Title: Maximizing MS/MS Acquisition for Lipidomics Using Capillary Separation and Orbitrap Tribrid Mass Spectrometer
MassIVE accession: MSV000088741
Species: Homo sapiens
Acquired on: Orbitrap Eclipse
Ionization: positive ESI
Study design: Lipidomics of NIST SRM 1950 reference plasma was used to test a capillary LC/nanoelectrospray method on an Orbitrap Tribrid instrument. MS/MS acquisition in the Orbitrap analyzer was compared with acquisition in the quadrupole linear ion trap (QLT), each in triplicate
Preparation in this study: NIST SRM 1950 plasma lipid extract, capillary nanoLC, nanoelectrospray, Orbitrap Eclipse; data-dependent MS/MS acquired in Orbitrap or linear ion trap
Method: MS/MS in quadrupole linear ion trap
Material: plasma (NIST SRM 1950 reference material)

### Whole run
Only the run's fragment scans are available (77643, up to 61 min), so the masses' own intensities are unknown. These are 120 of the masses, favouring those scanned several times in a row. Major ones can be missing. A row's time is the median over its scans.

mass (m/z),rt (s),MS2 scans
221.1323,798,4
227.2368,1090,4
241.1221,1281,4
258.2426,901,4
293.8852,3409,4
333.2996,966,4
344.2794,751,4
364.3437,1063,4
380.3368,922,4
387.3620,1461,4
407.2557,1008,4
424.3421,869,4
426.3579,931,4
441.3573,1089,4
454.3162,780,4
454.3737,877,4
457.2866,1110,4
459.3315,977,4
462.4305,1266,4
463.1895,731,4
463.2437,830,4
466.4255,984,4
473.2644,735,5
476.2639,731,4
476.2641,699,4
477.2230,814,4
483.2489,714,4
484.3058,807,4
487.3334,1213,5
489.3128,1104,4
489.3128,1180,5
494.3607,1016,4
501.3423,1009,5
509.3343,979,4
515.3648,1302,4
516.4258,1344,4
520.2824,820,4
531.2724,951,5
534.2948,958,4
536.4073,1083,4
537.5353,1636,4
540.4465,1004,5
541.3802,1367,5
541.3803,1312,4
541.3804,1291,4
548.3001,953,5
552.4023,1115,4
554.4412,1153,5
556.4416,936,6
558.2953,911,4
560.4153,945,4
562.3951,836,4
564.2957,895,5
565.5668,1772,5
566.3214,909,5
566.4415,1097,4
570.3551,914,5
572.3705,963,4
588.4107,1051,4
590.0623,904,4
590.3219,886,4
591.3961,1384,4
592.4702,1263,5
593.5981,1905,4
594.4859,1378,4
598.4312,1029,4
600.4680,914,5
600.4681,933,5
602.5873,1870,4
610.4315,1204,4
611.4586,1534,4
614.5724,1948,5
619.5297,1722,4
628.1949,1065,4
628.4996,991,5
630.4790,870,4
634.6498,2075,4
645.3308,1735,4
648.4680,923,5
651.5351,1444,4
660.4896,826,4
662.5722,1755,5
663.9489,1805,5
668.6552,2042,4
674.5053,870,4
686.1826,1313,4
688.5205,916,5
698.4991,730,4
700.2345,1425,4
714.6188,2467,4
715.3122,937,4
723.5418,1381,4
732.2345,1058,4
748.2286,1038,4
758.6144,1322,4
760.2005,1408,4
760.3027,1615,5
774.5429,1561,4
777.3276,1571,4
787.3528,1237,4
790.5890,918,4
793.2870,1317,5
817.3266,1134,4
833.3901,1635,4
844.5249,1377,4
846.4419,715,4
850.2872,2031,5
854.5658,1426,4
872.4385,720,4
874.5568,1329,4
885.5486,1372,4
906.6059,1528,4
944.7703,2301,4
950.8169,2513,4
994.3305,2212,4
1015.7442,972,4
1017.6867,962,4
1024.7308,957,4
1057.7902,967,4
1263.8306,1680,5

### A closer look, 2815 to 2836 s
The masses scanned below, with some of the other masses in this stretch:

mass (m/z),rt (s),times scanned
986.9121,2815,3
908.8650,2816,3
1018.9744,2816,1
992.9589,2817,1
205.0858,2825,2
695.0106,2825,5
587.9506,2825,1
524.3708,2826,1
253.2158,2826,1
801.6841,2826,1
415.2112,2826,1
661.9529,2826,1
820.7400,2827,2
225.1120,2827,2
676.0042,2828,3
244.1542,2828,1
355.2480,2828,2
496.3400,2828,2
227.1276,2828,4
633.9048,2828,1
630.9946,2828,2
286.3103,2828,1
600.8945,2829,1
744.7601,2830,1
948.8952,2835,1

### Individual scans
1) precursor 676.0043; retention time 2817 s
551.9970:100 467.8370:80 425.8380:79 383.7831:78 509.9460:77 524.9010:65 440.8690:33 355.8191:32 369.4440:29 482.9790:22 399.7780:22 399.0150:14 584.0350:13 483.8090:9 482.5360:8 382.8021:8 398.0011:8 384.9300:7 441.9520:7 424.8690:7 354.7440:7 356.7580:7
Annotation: Reads as inorganic or metal-containing ion.

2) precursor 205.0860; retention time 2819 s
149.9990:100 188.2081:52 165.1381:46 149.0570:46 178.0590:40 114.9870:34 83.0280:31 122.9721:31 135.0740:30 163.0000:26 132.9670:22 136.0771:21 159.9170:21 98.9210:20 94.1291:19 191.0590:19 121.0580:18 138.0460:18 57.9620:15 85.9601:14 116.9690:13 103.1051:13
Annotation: Tentative composition C12H13O3+. Much of the strong signal is not assigned to this ion.

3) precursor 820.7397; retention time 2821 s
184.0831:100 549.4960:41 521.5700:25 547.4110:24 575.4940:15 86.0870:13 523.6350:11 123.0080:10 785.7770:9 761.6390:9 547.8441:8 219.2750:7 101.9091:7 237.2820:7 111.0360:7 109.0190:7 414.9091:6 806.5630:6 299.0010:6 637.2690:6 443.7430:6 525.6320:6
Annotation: Tentative composition C51H98NO6+.

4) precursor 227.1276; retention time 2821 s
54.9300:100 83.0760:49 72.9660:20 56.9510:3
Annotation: The ion is C12H19O4+. This scan alone may not settle the call. Much of the strong signal is not assigned to this ion.

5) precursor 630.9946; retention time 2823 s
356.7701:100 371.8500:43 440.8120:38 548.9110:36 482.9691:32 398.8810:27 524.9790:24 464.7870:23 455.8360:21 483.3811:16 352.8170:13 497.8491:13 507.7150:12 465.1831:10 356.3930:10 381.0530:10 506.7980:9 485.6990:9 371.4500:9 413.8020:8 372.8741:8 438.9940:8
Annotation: Reads as inorganic or metal-containing ion.

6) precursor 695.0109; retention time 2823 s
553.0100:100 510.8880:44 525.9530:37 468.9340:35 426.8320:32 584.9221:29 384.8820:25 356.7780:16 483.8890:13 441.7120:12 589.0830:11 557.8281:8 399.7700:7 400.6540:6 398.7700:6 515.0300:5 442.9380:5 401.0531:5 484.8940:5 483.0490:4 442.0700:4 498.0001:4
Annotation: Reads as inorganic or metal-containing ion.

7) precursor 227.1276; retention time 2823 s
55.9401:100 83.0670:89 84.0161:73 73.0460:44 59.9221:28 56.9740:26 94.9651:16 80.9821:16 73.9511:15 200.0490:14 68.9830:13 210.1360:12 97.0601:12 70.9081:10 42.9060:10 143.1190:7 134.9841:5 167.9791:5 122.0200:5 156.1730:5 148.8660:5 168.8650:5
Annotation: The ion is C12H19O4+. This scan alone may not settle the call. Much of the strong signal is not assigned to this ion.

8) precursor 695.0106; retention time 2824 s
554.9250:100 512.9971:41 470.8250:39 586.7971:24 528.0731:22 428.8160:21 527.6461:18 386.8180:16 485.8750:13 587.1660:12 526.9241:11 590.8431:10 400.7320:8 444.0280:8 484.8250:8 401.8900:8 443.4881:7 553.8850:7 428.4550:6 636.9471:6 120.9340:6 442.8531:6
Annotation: Reads as inorganic or metal-containing ion.

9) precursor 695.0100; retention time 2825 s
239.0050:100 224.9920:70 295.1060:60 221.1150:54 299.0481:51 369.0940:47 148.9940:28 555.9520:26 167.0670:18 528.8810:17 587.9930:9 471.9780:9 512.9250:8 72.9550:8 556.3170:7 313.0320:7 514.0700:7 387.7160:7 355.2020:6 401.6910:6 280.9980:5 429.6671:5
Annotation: Reads as inorganic or metal-containing ion. This scan alone may not settle the call.

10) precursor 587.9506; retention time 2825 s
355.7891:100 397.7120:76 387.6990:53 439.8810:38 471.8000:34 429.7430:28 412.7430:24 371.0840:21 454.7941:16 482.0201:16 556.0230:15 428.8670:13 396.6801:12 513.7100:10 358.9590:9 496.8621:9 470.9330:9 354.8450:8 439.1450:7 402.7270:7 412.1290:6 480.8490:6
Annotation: Reads as inorganic or metal-containing ion.

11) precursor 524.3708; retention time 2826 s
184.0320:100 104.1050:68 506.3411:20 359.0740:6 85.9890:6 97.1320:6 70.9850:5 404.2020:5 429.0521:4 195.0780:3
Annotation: The ion is C26H55NO7P+.

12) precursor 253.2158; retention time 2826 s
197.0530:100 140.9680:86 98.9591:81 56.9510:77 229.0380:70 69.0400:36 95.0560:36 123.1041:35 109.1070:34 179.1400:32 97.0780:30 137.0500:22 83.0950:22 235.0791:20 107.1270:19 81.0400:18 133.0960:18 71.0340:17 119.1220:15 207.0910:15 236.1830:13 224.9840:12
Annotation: Unknown.

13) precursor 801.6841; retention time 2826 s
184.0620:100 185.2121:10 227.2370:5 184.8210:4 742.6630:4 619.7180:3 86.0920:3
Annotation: Tentative composition C46H94N2O6P+.

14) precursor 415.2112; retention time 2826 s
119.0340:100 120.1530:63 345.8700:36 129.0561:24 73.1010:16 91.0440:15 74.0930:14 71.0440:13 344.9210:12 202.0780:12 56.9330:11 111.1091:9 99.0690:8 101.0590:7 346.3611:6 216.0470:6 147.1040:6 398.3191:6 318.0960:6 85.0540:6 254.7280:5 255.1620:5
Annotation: Tentative composition C24H31O6+. Much of the strong signal is not assigned to this ion.

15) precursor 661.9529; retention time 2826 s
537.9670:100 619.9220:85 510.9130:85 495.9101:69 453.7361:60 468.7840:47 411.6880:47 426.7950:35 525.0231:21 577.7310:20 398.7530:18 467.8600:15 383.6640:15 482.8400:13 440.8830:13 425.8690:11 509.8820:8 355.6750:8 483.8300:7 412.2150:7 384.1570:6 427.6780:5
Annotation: Reads as inorganic or metal-containing ion.

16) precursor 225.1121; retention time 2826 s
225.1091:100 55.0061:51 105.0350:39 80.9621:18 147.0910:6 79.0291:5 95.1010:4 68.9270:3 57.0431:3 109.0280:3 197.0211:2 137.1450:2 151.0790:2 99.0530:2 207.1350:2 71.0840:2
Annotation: Unknown.

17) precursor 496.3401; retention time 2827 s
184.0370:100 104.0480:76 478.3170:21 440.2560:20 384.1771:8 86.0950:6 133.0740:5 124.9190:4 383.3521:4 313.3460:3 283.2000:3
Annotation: The ion is C24H51NO7P+. This scan alone may not settle the call.

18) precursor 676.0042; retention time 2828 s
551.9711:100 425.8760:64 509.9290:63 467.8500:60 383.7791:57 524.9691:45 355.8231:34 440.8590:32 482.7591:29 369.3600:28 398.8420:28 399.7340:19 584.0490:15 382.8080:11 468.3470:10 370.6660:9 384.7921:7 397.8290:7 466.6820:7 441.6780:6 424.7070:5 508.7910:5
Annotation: Reads as inorganic or metal-containing ion.

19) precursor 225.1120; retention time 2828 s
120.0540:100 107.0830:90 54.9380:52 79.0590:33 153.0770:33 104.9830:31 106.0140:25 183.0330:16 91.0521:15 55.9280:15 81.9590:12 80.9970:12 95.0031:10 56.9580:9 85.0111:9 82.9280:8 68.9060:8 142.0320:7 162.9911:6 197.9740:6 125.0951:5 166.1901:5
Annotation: The ion is C12H17O4+. This scan alone may not settle the call. Much of the strong signal is not assigned to this ion.

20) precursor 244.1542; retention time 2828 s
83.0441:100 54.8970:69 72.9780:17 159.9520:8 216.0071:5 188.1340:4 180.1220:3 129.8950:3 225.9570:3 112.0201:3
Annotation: Tentative composition C12H22NO4+. Much of the strong signal is not assigned to this ion.

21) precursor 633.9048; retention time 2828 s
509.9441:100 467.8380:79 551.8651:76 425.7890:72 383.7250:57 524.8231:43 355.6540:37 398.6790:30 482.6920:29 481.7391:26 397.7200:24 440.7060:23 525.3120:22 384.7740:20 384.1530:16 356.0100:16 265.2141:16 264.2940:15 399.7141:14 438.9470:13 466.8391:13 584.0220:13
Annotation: Reads as inorganic or metal-containing ion.

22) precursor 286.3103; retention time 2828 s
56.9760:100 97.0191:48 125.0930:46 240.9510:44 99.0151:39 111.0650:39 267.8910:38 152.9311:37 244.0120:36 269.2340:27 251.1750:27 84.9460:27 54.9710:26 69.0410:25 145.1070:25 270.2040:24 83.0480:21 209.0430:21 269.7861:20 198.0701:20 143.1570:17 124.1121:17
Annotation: Tentative composition C18H40NO+. Much of the strong signal is not assigned to this ion.

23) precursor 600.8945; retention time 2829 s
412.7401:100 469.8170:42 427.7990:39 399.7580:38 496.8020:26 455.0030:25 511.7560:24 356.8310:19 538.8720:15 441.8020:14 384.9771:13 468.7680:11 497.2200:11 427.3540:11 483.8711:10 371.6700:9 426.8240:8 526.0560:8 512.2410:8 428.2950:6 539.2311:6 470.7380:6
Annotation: Reads as inorganic or metal-containing ion.

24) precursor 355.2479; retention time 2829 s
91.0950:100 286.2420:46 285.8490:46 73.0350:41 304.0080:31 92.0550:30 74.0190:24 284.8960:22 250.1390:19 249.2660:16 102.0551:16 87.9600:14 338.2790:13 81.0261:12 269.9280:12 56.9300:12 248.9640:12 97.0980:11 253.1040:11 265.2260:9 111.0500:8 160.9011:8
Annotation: Reads as siloxane background ion. This scan alone may not settle the call.

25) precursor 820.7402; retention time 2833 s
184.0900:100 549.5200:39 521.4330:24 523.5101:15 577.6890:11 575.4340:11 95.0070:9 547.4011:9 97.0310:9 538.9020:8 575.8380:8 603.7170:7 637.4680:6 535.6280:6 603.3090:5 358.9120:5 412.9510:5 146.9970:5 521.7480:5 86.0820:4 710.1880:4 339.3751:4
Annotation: Tentative composition C51H98NO6+. This scan alone may not settle the call.

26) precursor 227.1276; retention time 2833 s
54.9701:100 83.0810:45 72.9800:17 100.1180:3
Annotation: The ion is C12H19O4+. This scan alone may not settle the call. Much of the strong signal is not assigned to this ion.

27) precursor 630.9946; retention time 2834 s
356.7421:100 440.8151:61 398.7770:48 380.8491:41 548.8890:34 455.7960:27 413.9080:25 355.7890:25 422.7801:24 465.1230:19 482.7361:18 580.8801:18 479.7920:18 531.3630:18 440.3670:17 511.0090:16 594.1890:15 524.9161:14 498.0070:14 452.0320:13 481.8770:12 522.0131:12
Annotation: Reads as inorganic or metal-containing ion.

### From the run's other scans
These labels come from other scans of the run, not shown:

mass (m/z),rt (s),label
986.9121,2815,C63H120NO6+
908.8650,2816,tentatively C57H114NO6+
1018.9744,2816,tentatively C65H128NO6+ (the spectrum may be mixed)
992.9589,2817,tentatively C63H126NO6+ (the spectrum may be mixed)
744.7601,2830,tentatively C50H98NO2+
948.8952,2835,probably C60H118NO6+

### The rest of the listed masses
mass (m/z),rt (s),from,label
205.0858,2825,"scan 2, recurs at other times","tentatively C12H13O3+ (the spectrum may be mixed) (perhaps background, or a peak's tail)"
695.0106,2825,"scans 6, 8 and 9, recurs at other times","probably an inorganic or metal-containing ion (perhaps background, or a peak's tail)"
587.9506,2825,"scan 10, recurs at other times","probably an inorganic or metal-containing ion (perhaps background, or a peak's tail)"
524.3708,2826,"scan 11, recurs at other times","probably C26H55NO7P+ (perhaps background, or a peak's tail)"
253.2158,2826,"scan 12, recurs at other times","unknown (perhaps background, or a peak's tail)"
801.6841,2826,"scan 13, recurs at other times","tentatively C46H94N2O6P+ (perhaps background, or a peak's tail)"
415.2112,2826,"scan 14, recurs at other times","tentatively C24H31O6+ (the spectrum may be mixed) (perhaps background, or a peak's tail)"
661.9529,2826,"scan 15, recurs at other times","probably an inorganic or metal-containing ion (perhaps background, or a peak's tail)"
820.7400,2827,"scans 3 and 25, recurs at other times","tentatively C51H98NO6+ (perhaps background, or a peak's tail)"
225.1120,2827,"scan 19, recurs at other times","probably C12H17O4+ (the spectrum may be mixed) (perhaps background, or a peak's tail)"
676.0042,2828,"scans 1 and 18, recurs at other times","probably an inorganic or metal-containing ion (perhaps background, or a peak's tail)"
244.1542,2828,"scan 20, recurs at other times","tentatively C12H22NO4+ (the spectrum may be mixed) (perhaps background, or a peak's tail)"
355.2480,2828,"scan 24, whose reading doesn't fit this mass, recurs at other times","unknown (perhaps background, or a peak's tail)"
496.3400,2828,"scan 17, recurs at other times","probably C24H51NO7P+ (perhaps background, or a peak's tail)"
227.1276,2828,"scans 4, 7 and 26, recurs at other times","probably C12H19O4+ (the spectrum may be mixed) (perhaps background, or a peak's tail)"
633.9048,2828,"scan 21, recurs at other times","probably an inorganic or metal-containing ion (perhaps background, or a peak's tail)"
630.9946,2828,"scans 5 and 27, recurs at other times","probably an inorganic or metal-containing ion (perhaps background, or a peak's tail)"
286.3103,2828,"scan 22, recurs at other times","tentatively C18H40NO+ (the spectrum may be mixed) (perhaps background, or a peak's tail)"
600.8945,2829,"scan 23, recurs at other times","probably an inorganic or metal-containing ion (perhaps background, or a peak's tail)"